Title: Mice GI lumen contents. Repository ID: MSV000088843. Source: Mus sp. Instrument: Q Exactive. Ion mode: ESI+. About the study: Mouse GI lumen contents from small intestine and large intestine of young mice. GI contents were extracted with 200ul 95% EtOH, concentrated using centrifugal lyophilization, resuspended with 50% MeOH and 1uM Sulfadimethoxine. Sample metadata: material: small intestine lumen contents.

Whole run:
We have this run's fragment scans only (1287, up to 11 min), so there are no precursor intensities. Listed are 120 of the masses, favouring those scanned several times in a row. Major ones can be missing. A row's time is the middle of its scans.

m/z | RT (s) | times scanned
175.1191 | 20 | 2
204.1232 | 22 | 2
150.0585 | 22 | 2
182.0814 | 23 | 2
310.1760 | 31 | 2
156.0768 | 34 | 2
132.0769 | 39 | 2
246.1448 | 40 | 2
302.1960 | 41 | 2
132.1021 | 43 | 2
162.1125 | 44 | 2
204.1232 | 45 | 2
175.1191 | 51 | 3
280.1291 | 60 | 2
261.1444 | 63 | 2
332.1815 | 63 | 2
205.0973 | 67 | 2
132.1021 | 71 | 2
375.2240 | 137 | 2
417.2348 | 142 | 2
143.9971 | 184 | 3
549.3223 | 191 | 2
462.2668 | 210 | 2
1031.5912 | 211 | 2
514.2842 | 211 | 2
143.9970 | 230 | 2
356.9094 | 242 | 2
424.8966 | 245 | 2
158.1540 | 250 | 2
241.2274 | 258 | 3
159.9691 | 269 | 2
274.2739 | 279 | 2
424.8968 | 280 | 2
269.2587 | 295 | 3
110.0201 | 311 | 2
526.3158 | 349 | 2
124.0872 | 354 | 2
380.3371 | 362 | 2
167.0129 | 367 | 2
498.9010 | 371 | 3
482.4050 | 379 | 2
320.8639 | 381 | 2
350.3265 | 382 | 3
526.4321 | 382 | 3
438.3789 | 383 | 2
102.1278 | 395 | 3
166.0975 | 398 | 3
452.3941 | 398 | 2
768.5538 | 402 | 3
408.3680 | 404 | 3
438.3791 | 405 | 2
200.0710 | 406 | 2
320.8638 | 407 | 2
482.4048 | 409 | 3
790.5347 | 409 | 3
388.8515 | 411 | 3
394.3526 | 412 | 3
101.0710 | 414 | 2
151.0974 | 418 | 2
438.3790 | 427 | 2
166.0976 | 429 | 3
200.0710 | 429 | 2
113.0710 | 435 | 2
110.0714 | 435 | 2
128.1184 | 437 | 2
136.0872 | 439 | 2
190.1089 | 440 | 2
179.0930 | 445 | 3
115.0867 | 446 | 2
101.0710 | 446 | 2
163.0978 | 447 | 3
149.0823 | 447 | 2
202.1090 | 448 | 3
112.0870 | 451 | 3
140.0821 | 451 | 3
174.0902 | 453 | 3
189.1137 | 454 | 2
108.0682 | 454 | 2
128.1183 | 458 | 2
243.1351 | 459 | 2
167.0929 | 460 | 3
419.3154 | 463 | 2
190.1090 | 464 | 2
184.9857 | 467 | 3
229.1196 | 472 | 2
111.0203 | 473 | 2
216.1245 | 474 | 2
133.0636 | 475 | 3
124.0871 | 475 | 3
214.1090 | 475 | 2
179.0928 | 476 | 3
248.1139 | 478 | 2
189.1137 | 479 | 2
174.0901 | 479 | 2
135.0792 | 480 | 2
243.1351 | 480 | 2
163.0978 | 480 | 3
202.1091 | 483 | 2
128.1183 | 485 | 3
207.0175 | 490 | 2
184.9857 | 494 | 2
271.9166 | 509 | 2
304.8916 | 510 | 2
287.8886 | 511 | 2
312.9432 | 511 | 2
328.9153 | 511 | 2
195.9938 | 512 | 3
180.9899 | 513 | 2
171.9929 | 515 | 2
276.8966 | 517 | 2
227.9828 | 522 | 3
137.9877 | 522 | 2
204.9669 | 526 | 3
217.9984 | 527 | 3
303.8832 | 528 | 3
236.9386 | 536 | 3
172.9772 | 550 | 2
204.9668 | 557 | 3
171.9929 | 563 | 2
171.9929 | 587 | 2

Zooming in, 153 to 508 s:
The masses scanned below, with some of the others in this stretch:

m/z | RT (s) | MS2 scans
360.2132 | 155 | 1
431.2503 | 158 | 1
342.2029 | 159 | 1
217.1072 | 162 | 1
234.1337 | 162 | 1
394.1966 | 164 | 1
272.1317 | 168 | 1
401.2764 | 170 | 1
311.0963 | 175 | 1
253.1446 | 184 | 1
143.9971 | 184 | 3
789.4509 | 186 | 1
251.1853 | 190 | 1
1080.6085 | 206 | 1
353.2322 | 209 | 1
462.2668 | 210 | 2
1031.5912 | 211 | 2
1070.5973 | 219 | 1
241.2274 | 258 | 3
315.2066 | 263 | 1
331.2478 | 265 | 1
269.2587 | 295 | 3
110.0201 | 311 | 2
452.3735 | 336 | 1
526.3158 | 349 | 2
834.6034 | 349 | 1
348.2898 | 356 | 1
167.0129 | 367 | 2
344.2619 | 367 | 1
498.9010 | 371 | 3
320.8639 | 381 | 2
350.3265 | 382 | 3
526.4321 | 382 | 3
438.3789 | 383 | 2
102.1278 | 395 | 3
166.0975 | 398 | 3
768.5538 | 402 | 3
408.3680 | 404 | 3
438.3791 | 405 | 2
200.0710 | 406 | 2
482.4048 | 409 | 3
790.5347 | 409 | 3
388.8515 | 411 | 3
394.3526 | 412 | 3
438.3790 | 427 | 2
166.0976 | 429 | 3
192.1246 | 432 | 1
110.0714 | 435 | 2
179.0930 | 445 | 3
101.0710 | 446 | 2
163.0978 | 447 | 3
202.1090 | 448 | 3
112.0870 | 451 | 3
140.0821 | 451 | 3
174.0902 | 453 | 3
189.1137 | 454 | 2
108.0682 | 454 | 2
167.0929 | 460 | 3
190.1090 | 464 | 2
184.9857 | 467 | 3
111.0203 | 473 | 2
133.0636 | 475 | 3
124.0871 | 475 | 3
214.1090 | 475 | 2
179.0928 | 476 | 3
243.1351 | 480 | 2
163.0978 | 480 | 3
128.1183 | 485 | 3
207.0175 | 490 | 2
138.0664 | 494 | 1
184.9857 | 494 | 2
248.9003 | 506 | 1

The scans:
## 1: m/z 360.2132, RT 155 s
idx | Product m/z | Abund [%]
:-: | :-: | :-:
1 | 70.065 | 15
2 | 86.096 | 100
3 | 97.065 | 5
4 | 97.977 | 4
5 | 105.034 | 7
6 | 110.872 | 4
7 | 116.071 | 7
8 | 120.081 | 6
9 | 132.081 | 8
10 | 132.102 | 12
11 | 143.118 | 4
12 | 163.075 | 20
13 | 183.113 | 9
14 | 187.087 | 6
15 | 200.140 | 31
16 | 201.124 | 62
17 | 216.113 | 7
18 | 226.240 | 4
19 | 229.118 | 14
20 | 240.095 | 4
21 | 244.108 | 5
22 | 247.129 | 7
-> Ion C16H30N3O6+, likely [M+H]+ of C16H29N3O6; structure open. Estimated probability 0.93.
Assigned peaks:
- 70.065: C4H8N+
- 86.096: C5H12N+
- 97.065: C6H9O+
- 105.034: C7H5O+
- 116.071: C5H10NO2+
- 120.081: C8H10N+
- 132.081: C9H10N+
- 132.102: C6H14NO2+
- 143.118: C7H15N2O+
- 163.075: C10H11O2+
- 183.113: C9H15N2O2+ (C7H15NO4 lost)
- 187.087: C11H11N2O+
- 200.140: C9H18N3O2+ (C7H12O4 lost)
- 201.124: C9H17N2O3+ (C7H13NO3 lost)
- 229.118: C10H17N2O4+ (C6H13NO2 lost)
- 244.108: C13H14N3O2+
- 247.129: C10H19N2O5+ (C6H11NO lost)
Structure candidates for C16H29N3O6 [M+H]+, most likely first:
- Leu-Asp-Ile, CCC(C)C(NC(=O)C(CC(=O)O)NC(=O)C(N)CC(C)C)C(=O)O: 10%
- Ile-Asp-Ile, CCC(C)C(N)C(=O)NC(CC(=O)O)C(=O)NC(C(=O)O)C(C)CC: 8%
- Leu-Asp-Leu, CC(C)CC(N)C(=O)NC(CC(=O)O)C(=O)NC(CC(C)C)C(=O)O: 6%
- Ile-Asp-Leu, CCC(C)C(N)C(=O)NC(CC(=O)O)C(=O)NC(CC(C)C)C(=O)O: 4%
- not listed: 72%

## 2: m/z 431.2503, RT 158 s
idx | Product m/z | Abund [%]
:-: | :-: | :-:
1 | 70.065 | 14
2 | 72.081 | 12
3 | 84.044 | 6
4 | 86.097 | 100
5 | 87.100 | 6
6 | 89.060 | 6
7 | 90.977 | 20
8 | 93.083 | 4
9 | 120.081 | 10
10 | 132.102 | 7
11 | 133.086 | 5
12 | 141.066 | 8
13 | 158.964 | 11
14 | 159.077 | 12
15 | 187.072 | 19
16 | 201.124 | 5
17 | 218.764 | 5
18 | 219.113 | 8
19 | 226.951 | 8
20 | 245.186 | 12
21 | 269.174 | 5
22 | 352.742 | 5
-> Ion C19H35N4O7+, likely [M+H]+ of C19H34N4O7; structure open. This scan alone may not settle the call. Estimated probability 0.86.
Assigned peaks:
- 70.065: C4H8N+
- 72.081: C4H10N+
- 84.044: C4H6NO+
- 86.097: C5H12N+
- 89.060: C4H9O2+
- 120.081: C8H10N+
- 132.102: C6H14NO2+
- 133.086: C6H13O3+
- 141.066: C6H9N2O2+
- 159.077: C6H11N2O3+
- 187.072: C7H11N2O4+
- 201.124: C9H17N2O3+
- 219.113: C12H15N2O2+
- 245.186: C12H25N2O3+ (C7H10N2O4 lost)
- 269.174: C15H25O4+ (C4H10N4O3 lost)

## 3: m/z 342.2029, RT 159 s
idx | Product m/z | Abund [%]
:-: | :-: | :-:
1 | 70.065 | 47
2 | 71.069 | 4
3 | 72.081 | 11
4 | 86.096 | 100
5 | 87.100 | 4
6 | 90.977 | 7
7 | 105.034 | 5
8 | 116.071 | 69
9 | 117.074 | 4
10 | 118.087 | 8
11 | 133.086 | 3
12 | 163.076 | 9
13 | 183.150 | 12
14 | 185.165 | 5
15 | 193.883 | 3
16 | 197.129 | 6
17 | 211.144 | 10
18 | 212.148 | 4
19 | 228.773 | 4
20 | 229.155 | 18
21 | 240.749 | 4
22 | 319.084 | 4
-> Ion C16H28N3O5+, likely [M+H]+ of C16H27N3O5; structure open. Estimated probability 0.94.
Assigned peaks:
- 70.065: C4H8N+
- 72.081: C4H10N+
- 86.096: C5H12N+
- 105.034: C7H5O+
- 116.071: C5H10NO2+
- 118.087: C5H12NO2+
- 163.076: C10H11O2+ (C6H17N3O3 lost)
- 183.150: C10H19N2O+ (C6H9NO4 lost)
- 185.165: C10H21N2O+ (C6H7NO4 lost)
- 197.129: C10H17N2O2+ (C6H11NO3 lost)
- 211.144: C11H19N2O2+ (C5H9NO3 lost)
- 229.155: C11H21N2O3+ (C5H7NO2 lost)

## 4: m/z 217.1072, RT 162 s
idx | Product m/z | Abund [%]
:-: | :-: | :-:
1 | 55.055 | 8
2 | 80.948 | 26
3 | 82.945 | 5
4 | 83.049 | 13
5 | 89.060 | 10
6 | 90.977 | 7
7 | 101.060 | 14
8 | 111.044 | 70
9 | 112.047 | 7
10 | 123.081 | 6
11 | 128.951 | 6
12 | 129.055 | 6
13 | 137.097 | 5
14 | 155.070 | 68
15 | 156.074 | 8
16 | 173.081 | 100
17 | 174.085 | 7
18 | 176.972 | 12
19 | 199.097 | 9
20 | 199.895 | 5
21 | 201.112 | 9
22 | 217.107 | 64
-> Composition C10H17O5+; not identified further. Estimated probability 0.99.
Assigned peaks:
- 55.055: C4H7+ (C6H10O5 lost)
- 83.049: C5H7O+ (C5H10O4 lost)
- 89.060: C4H9O2+ (C6H8O3 lost)
- 101.060: C5H9O2+ (C5H8O3 lost)
- 111.044: C6H7O2+ (C4H10O3 lost)
- 123.081: C8H11O+ (C2H6O4 lost)
- 129.055: C6H9O3+ (C4H8O2 lost)
- 137.097: C9H13O+ (CH4O4 lost)
- 155.070: C8H11O3+ (C2H6O2 lost)
- 173.081: C8H13O4+ (C2H4O lost)
- 199.097: C10H15O4+ (H2O lost)
- 217.107: C10H17O5+ (precursor)

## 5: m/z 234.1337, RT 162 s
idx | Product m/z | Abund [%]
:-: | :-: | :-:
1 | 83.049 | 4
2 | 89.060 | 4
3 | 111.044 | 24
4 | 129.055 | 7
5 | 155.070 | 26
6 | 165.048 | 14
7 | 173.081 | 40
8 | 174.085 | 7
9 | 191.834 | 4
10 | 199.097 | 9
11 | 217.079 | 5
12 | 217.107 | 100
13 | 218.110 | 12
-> Composition C10H20NO5+; not identified further. Estimated probability 1.00.
Assigned peaks:
- 89.060: C4H9O2+ (C6H11NO3 lost)
- 111.044: C6H7O2+
- 129.055: C6H9O3+ (C4H11NO2 lost)
- 155.070: C8H11O3+
- 173.081: C8H13O4+ (C2H7NO lost)
- 199.097: C10H15O4+ (H2O + NH3 lost)
- 217.107: C10H17O5+ (NH3 lost)

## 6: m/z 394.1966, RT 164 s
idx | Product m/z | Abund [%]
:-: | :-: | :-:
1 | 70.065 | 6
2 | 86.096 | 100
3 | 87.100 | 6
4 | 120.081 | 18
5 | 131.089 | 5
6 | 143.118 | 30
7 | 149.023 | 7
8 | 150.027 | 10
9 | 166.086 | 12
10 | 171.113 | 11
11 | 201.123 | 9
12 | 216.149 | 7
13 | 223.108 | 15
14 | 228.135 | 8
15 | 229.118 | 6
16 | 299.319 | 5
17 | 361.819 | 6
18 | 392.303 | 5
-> Ion C19H28N3O6+, likely [M+H]+ of C19H27N3O6; structure open. This scan alone may not settle the call. Estimated probability 0.76.
Assigned peaks:
- 70.065: C4H8N+
- 86.096: C5H12N+
- 120.081: C8H10N+
- 143.118: C7H15N2O+
- 149.023: C8H5O3+
- 166.086: C9H12NO2+
- 171.113: C8H15N2O2+
- 201.123: C9H17N2O3+ (C10H11NO3 lost)
- 216.149: C13H18N3+ (C6H10O6 lost)
- 223.108: C11H15N2O3+ (C8H13NO3 lost)
- 228.135: C10H18N3O3+ (C9H10O3 lost)
- 229.118: C10H17N2O4+ (C9H11NO2 lost)
Structure candidates for C19H27N3O6 [M+H]+, most likely first:
- Ile-Asp-Phe, CCC(C)C(N)C(=O)NC(CC(=O)O)C(=O)NC(Cc1ccccc1)C(=O)O: 24%
- Leu-Asp-Phe, CC(C)CC(N)C(=O)NC(CC(=O)O)C(=O)NC(Cc1ccccc1)C(=O)O: 9%
- not listed: 67%

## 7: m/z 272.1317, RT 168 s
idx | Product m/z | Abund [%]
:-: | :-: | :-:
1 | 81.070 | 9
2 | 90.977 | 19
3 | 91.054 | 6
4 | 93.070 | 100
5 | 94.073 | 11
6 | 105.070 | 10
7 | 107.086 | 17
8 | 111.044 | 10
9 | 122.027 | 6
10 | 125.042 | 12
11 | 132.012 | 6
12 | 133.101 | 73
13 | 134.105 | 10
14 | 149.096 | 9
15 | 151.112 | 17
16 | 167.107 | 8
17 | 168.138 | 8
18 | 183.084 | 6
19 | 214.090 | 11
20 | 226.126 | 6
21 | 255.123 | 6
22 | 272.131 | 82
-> Ion formula probably C13H22NO3S+. Estimated probability 0.78.
Assigned peaks:
- 81.070: C6H9+ (C7H13NO3S lost)
- 91.054: C7H7+ (C6H15NO3S lost)
- 93.070: C7H9+ (C6H13NO3S lost)
- 105.070: C8H9+ (C5H13NO3S lost)
- 107.086: C8H11+ (C5H11NO3S lost)
- 111.044: C6H7O2+ (C7H15NOS lost)
- 122.027: C3H8NO2S+ (C10H14O lost)
- 125.042: C7H9S+ (C6H13NO3 lost)
- 132.012: C4H6NO2S+ (C9H16O lost)
- 133.101: C10H13+ (C3H9NO3S lost)
- 149.096: C10H13O+ (C3H9NO2S lost)
- 151.112: C10H15O+ (C3H7NO2S lost)
- 167.107: C10H15O2+ (C3H7NOS lost)
- 168.138: C10H18NO+ (C3H4O2S lost)
- 183.084: C10H15OS+ (C3H7NO2 lost)
- 214.090: C10H16NO2S+ (C3H6O lost)
- 226.126: C12H20NOS+ (CH2O2 lost)
- 272.131: C13H22NO3S+ (precursor)

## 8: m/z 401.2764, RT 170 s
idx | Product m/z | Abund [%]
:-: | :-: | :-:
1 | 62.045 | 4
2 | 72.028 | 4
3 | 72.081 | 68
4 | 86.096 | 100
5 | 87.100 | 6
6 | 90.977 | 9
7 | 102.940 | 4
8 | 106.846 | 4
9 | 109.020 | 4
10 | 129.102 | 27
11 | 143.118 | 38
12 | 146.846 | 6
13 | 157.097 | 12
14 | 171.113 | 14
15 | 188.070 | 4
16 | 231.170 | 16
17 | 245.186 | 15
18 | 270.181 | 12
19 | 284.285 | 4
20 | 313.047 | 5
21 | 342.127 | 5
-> Ion C19H37N4O5+, likely [M+H]+ of C19H36N4O5; structure open. Estimated probability 0.95.
Assigned peaks:
- 72.081: C4H10N+
- 86.096: C5H12N+
- 129.102: C6H13N2O+
- 143.118: C7H15N2O+
- 157.097: C7H13N2O2+
- 171.113: C8H15N2O2+
- 188.070: C11H10NO2+
- 231.170: C11H23N2O3+ (C8H14N2O2 lost)
- 245.186: C12H25N2O3+ (C7H12N2O2 lost)
- 270.181: C13H24N3O3+ (C6H13NO2 lost)

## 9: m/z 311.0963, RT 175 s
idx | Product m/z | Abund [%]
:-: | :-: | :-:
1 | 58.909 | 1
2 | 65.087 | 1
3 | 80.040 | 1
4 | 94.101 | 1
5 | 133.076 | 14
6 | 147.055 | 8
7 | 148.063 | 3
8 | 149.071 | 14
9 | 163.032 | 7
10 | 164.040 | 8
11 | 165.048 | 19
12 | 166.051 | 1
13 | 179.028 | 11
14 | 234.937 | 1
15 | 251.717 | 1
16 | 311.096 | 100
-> Ion formula probably C16H15N4OS+. Estimated probability 0.56.
Assigned peaks:
- 133.076: C8H9N2+ (C8H6N2OS lost)
- 147.055: C8H7N2O+ (C8H8N2S lost)
- 148.063: C8H8N2O+•
- 149.071: C8H9N2O+ (C8H6N2S lost)
- 163.032: C8H7N2S+ (C8H8N2O lost)
- 164.040: C8H8N2S+•
- 165.048: C8H9N2S+ (C8H6N2O lost)
- 179.028: C8H7N2OS+ (C8H8N2 lost)
- 311.096: C16H15N4OS+ (precursor)

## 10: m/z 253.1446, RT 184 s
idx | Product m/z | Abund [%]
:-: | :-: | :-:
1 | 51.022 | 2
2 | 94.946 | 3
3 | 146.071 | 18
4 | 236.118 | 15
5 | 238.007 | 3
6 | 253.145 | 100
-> Ion C15H17N4+, likely [M+H]+ of C15H16N4; structure open. Estimated probability 0.90.
Assigned peaks:
- 146.071: C8H8N3+ (C7H9N lost)
- 236.118: C15H14N3+ (NH3 lost)
- 253.145: C15H17N4+ (precursor)
Structure candidates for C15H16N4 [M+H]+, most likely first:
- Cc1ccc(Nc2ncnc3[nH]c(C)c(C)c23)cc1: 11%
- (4-benzyl-7-methylpyrrolo[2,3-d]pyrimidin-5-yl)methanamine, Cn1cc(CN)c2c(Cc3ccccc3)ncnc21: 4%
- Cc1cccc(Nc2nc(C)nc3[nH]cc(C)c23)c1: 3%
- not listed: 82%

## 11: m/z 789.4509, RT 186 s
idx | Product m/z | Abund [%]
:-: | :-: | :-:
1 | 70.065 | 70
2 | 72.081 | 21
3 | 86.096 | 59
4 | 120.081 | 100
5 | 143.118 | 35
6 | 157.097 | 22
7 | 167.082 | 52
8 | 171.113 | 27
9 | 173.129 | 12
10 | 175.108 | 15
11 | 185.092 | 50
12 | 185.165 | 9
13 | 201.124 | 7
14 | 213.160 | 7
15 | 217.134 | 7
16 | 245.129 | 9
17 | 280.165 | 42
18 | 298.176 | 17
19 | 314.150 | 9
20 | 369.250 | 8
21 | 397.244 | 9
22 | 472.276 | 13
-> Ion C38H61N8O10+, likely [M+H]+ of C38H60N8O10; structure open. Estimated probability 0.93.
Assigned peaks:
- 70.065: C4H8N+
- 72.081: C4H10N+
- 86.096: C5H12N+
- 120.081: C8H10N+
- 143.118: C7H15N2O+
- 157.097: C7H13N2O2+
- 167.082: C8H11N2O2+
- 171.113: C8H15N2O2+
- 173.129: C8H17N2O2+
- 175.108: C7H15N2O3+
- 185.092: C8H13N2O3+
- 185.165: C10H21N2O+
- 201.124: C9H17N2O3+
- 213.160: C11H21N2O2+
- 217.134: C13H17N2O+
- 245.129: C14H17N2O2+
- 280.165: C14H22N3O3+
- 298.176: C14H24N3O4+
- 314.150: C17H20N3O3+
- 472.276: C21H38N5O7+

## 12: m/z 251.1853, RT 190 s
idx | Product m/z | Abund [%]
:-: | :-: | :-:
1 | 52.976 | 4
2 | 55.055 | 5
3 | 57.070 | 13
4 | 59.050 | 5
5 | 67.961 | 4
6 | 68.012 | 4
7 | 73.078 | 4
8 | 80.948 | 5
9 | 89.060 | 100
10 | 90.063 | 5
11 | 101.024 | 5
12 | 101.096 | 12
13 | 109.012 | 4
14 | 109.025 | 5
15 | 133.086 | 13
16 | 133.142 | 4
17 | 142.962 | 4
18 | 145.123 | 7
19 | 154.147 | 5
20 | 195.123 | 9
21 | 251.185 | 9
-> Tentative: Tetraethyleneglycol monobutyl ether (C12H26O5, [M+H]+), C(COCCCC)OCCOCCOCCO, or a close isomer.
Assigned peaks:
- 55.055: C4H7+
- 57.070: C4H9+ (C8H18O5 lost)
- 59.050: C3H7O+ (C9H20O4 lost)
- 89.060: C4H9O2+ (C8H18O3 lost)
- 101.096: C6H13O+ (C6H14O4 lost)
- 133.086: C6H13O3+ (C6H14O2 lost)
- 145.123: C8H17O2+ (C4H10O3 lost)
- 195.123: C8H19O5+ (C4H8 lost)
- 251.185: C12H27O5+ (precursor)

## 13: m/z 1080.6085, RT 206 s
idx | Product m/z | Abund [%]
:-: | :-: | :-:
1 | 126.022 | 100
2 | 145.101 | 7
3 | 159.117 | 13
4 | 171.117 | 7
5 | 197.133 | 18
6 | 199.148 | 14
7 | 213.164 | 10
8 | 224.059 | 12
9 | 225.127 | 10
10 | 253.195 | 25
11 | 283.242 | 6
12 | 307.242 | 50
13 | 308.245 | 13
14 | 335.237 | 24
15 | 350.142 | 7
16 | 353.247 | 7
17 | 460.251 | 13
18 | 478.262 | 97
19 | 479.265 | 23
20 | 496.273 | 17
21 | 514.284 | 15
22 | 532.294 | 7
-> Ion C52H94N3O16S2+, likely [2M+NH4]+ of C26H45NO8S; structure open. Estimated probability 0.92. Class: Steroids and steroid derivatives. This ion alone may not settle the call.
Assigned peaks:
- 126.022: C2H8NO3S+
- 145.101: C11H13+
- 159.117: C12H15+
- 171.117: C13H15+
- 197.133: C15H17+
- 199.148: C15H19+
- 213.164: C16H21+
- 224.059: C7H14NO5S+
- 253.195: C19H25+
- 283.242: C21H31+
- 350.142: C18H24NO4S+
- 496.273: C26H42NO6S+
- 514.284: C26H44NO7S+

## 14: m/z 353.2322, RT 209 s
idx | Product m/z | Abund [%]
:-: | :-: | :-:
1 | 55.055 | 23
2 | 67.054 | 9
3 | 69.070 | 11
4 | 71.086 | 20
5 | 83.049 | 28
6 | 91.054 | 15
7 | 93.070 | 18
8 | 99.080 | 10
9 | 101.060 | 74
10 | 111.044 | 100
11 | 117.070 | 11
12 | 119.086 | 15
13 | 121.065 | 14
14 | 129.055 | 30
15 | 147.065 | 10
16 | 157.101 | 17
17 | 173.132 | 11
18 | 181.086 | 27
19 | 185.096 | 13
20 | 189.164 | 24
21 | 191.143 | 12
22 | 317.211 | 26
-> Composition C20H33O5+; not identified further. Estimated probability 1.00.
Assigned peaks:
- 55.055: C4H7+
- 67.054: C5H7+
- 69.070: C5H9+
- 71.086: C5H11+
- 83.049: C5H7O+
- 91.054: C7H7+
- 93.070: C7H9+
- 99.080: C6H11O+
- 101.060: C5H9O2+
- 111.044: C6H7O2+
- 117.070: C9H9+
- 119.086: C9H11+
- 121.065: C8H9O+
- 129.055: C6H9O3+
- 147.065: C6H11O4+
- 157.101: C12H13+
- 173.132: C13H17+ (C7H16O5 lost)
- 181.086: C10H13O3+ (C10H20O2 lost)
- 185.096: C13H13O+
- 189.164: C14H21+ (C6H12O5 lost)
- 191.143: C13H19O+ (C7H14O4 lost)
- 317.211: C20H29O3+ (2 H2O lost)

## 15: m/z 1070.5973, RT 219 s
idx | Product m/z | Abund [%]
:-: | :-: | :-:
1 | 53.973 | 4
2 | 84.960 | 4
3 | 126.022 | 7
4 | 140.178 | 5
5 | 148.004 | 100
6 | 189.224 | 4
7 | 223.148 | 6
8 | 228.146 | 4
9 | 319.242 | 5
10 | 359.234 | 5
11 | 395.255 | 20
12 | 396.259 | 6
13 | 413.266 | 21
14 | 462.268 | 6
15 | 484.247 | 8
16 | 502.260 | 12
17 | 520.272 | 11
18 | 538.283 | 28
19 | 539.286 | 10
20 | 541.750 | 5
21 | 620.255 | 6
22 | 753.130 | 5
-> Composition C52H93N3NaO14S2+; not identified further. This ion alone may not settle the call. Estimated probability 0.98.
Assigned peaks:
- 126.022: C2H8NO3S+
- 228.146: C12H19N3Na+

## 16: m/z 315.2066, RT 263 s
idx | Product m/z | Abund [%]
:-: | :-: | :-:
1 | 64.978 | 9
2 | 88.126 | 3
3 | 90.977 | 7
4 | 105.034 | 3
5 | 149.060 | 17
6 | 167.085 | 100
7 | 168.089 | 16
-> Ion formula probably C19H27N2O2+. Estimated probability 0.51.
Assigned peaks:
- 149.060: C9H9O2+ (C10H18N2 lost)
- 167.085: C13H11+ (C6H16N2O2 lost)
Structure candidates for C19H23NO2 [M+NH4]+, most likely first:
- 4-(2-benzhydryloxyethyl)morpholine, c1ccc(C(OCCN2CCOCC2)c2ccccc2)cc1: 12%
- not listed: 88%

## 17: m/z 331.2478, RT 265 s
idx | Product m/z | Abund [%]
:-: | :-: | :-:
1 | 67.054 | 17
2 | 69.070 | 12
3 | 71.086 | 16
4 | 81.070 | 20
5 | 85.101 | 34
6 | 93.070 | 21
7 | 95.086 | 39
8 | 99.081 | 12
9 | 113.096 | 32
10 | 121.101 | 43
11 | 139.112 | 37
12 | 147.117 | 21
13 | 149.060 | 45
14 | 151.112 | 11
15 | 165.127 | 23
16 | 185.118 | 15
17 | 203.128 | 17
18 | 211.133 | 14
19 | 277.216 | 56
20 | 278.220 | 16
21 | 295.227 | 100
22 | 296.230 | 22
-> Ion C18H35O5+, likely [M+H]+ of C18H34O5; structure open. Estimated probability 0.97.
Assigned peaks:
- 67.054: C5H7+
- 69.070: C5H9+
- 71.086: C5H11+
- 81.070: C6H9+
- 85.101: C6H13+
- 93.070: C7H9+
- 95.086: C7H11+
- 99.081: C6H11O+
- 113.096: C7H13O+
- 121.101: C9H13+
- 139.112: C9H15O+ (C9H20O4 lost)
- 147.117: C11H15+
- 149.060: C9H9O2+
- 151.112: C10H15O+
- 165.127: C11H17O+
- 185.118: C10H17O3+ (C8H18O2 lost)
- 203.128: C10H19O4+ (C8H16O lost)
- 277.216: C18H29O2+ (3 H2O lost)
- 295.227: C18H31O3+ (2 H2O lost)

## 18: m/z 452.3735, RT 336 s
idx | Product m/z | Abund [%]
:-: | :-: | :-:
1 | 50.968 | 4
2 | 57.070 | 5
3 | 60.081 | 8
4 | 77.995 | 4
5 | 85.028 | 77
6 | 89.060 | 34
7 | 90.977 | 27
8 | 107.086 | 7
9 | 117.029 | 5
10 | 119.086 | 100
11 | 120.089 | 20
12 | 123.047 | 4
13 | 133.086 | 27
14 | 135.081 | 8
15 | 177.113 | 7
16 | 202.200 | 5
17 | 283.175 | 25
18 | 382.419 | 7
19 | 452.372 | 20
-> Composition C27H50NO4+; not identified further. Estimated probability 0.98. Class: Fatty Acyls.
Assigned peaks:
- 57.070: C4H9+
- 60.081: C3H10N+
- 85.028: C4H5O2+
- 107.086: C8H11+
- 119.086: C9H11+
- 135.081: C9H11O+
- 452.372: C27H50NO4+ (precursor)

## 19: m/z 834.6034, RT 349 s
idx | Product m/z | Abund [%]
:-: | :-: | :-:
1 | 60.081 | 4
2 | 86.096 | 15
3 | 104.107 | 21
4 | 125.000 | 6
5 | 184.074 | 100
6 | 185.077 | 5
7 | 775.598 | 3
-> [M+H]+ of PC 40:6, C48H84NO8P (rule-based lipid annotation).
Assigned peaks:
- 86.096: C5H12N+
- 104.107: C5H14NO+
- 125.000: C2H6O4P+
- 184.074: C5H15NO4P+

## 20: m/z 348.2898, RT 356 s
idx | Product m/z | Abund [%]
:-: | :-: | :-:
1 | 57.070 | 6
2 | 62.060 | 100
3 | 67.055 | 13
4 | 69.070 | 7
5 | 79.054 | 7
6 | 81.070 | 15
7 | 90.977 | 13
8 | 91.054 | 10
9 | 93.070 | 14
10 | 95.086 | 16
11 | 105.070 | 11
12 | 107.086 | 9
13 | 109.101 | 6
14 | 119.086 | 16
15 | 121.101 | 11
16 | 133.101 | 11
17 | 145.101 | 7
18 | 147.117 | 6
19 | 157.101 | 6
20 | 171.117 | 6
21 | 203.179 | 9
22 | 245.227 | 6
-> NAE 20:4, C22H37NO2, [M+H]+; N-acylethanolamine by its class-specific fragments. Double-bond position and branching are not determined.
Assigned peaks:
- 57.070: C4H9+
- 62.060: C2H8NO+
- 67.055: C5H7+
- 69.070: C5H9+
- 79.054: C6H7+
- 81.070: C6H9+
- 91.054: C7H7+
- 93.070: C7H9+
- 95.086: C7H11+
- 105.070: C8H9+
- 107.086: C8H11+
- 109.101: C8H13+
- 119.086: C9H11+
- 121.101: C9H13+
- 133.101: C10H13+
- 145.101: C11H13+
- 147.117: C11H15+
- 157.101: C12H13+
- 171.117: C13H15+
- 203.179: C15H23+ (C7H15NO2 lost)
- 245.227: C18H29+ (C4H9NO2 lost)

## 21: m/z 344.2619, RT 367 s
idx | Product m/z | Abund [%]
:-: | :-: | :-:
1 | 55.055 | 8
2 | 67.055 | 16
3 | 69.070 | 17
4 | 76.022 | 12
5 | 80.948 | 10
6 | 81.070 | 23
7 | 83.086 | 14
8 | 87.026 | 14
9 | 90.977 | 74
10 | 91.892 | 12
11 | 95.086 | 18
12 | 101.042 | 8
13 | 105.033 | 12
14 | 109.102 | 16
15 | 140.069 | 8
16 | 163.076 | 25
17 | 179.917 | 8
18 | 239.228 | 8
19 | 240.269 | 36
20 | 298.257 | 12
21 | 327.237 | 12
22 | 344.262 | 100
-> Ion C19H38NO2S+, likely [M+H]+ of C19H37NO2S; structure open. This scan alone may not settle the call. Estimated probability 0.79.
Assigned peaks:
- 55.055: C4H7+
- 67.055: C5H7+
- 69.070: C5H9+
- 76.022: C2H6NS+
- 81.070: C6H9+
- 83.086: C6H11+
- 87.026: C4H7S+
- 95.086: C7H11+
- 101.042: C5H9S+
- 105.033: C7H5O+
- 109.102: C8H13+
- 240.269: C16H34N+ (C3H4O2S lost)
- 298.257: C18H36NS+ (CH2O2 lost)
- 344.262: C19H38NO2S+ (precursor)
Structure candidates for C19H37NO2S [M+H]+, most likely first:
- CCCCCCCCCCCCCCCC1NC(C(=O)O)CS1 (in silico): 17%
- not listed: 83%

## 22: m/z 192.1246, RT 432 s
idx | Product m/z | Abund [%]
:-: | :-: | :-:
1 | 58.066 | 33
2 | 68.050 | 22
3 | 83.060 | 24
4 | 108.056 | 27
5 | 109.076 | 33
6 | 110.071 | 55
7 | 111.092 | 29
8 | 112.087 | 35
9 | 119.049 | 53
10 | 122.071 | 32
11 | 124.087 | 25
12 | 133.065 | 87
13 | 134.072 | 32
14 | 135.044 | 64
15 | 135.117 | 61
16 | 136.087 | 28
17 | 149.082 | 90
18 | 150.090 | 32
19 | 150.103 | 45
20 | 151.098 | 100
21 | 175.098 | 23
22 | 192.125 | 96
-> Ion formula probably C9H14N5+. Estimated probability 0.88.
Assigned peaks:
- 58.066: C3H8N+ (C6H6N4 lost)
- 68.050: C4H6N+ (C5H8N4 lost)
- 83.060: C4H7N2+ (C5H7N3 lost)
- 108.056: C5H6N3+ (C4H8N2 lost)
- 109.076: C6H9N2+ (C3H5N3 lost)
- 110.071: C5H8N3+ (C4H6N2 lost)
- 111.092: C6H11N2+ (C3H3N3 lost)
- 112.087: C5H10N3+ (C4H4N2 lost)
- 122.071: C6H8N3+ (C3H6N2 lost)
- 124.087: C6H10N3+ (C3H4N2 lost)
- 134.072: C7H8N3+ (C2H6N2 lost)
- 136.087: C7H10N3+ (C2H4N2 lost)
- 149.082: C7H9N4+ (C2H5N lost)
- 150.090: C7H10N4+•
- 150.103: C8H12N3+ (CH2N2 lost)
- 151.098: C7H11N4+ (C2H3N lost)
- 175.098: C9H11N4+ (NH3 lost)
- 192.125: C9H14N5+ (precursor)

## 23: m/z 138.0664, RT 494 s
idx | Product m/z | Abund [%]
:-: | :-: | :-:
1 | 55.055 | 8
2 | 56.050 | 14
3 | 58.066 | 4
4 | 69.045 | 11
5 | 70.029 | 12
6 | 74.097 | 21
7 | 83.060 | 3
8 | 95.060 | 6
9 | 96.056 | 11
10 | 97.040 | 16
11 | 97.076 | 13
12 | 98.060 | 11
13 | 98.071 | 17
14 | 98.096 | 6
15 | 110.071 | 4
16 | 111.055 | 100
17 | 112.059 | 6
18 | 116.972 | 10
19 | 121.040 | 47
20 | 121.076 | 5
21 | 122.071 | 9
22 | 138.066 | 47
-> Composition C6H8N3O+; not identified further. Estimated probability 0.93.
Assigned peaks:
- 55.055: C4H7+ (C2HN3O lost)
- 56.050: C3H6N+ (C3H2N2O lost)
- 69.045: C3H5N2+ (C3H3NO lost)
- 70.029: C3H4NO+ (C3H4N2 lost)
- 95.060: C5H7N2+ (HNCO lost)
- 96.056: C4H6N3+ (C2H2O lost)
- 97.040: C4H5N2O+ (C2H3N lost)
- 98.060: C5H8NO+ (CN2 lost)
- 110.071: C5H8N3+ (CO lost)
- 111.055: C5H7N2O+ (HCN lost)
- 121.040: C6H5N2O+ (NH3 lost)
- 138.066: C6H8N3O+ (precursor)

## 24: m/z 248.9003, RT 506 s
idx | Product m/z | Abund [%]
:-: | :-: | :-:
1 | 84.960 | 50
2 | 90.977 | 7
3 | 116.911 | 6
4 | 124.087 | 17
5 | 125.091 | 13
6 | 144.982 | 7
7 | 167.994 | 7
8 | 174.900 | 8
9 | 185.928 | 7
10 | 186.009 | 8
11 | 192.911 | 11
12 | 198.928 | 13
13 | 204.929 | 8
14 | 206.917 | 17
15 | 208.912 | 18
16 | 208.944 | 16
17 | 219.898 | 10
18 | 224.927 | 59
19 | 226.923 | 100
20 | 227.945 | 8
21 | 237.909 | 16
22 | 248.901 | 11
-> Likely inorganic or metal-containing ion. Estimated probability 0.80.

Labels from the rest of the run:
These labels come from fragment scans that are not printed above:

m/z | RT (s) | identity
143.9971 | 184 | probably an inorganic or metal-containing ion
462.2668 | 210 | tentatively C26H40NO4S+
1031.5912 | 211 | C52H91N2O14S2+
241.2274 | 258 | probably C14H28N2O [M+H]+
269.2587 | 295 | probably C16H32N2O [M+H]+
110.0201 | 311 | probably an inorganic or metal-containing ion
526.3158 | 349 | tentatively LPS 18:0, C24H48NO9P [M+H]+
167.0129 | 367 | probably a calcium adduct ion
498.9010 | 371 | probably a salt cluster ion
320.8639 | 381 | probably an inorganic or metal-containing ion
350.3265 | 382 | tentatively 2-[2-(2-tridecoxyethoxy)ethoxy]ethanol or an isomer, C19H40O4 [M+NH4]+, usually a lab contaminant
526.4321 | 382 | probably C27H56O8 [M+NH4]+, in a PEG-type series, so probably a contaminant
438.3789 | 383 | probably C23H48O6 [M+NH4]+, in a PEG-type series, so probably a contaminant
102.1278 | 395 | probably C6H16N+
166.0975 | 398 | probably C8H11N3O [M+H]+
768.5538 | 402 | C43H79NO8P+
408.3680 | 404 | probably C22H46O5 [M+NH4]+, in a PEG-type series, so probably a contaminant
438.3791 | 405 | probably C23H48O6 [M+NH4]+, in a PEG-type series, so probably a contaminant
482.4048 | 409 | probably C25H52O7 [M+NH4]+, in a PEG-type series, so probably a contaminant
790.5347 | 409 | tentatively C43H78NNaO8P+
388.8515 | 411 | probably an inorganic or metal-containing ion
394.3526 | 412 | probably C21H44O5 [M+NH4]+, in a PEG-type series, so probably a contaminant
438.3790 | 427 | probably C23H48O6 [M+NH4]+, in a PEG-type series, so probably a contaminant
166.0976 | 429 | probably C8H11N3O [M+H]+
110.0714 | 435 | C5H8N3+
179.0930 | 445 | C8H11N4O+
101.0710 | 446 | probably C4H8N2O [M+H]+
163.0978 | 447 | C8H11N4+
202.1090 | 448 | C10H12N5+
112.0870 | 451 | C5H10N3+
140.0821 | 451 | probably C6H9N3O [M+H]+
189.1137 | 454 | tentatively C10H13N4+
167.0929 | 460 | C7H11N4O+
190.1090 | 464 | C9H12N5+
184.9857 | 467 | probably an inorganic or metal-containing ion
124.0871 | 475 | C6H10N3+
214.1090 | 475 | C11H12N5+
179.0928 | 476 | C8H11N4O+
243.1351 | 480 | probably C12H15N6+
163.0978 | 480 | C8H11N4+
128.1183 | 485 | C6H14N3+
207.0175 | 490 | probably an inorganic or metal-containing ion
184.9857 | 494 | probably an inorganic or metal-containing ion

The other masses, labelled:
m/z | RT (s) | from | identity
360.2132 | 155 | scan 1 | probably C16H29N3O6 [M+H]+
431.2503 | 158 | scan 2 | probably C19H34N4O7 [M+H]+
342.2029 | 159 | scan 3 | probably C16H27N3O5 [M+H]+
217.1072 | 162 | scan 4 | C10H17O5+
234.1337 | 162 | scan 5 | C10H20NO5+
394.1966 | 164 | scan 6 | probably C19H27N3O6 [M+H]+
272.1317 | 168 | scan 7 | tentatively C13H22NO3S+
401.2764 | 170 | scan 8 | probably C19H36N4O5 [M+H]+
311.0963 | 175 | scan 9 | tentatively C16H15N4OS+
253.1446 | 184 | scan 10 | probably C15H16N4 [M+H]+
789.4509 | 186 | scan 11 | probably C38H60N8O10 [M+H]+
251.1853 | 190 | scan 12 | tentatively Tetraethyleneglycol monobutyl ether or an isomer, C12H26O5 [M+H]+, usually a lab contaminant
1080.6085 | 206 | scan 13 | probably C26H45NO8S [2M+NH4]+
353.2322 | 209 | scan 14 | C20H33O5+
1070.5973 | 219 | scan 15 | probably C52H93N3NaO14S2+
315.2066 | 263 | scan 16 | tentatively C19H27N2O2+
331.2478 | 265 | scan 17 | probably C18H34O5 [M+H]+
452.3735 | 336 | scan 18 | C27H50NO4+
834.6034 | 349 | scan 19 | PC 40:6, C48H84NO8P [M+H]+
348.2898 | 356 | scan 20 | NAE 20:4, C22H37NO2 [M+H]+
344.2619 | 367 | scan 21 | probably C19H37NO2S [M+H]+
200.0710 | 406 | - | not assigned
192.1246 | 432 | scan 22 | tentatively C9H14N5+
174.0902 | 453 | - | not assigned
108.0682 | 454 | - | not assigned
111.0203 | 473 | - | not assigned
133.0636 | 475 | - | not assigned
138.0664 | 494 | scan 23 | C6H8N3O+
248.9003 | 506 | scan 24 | probably an inorganic or metal-containing ion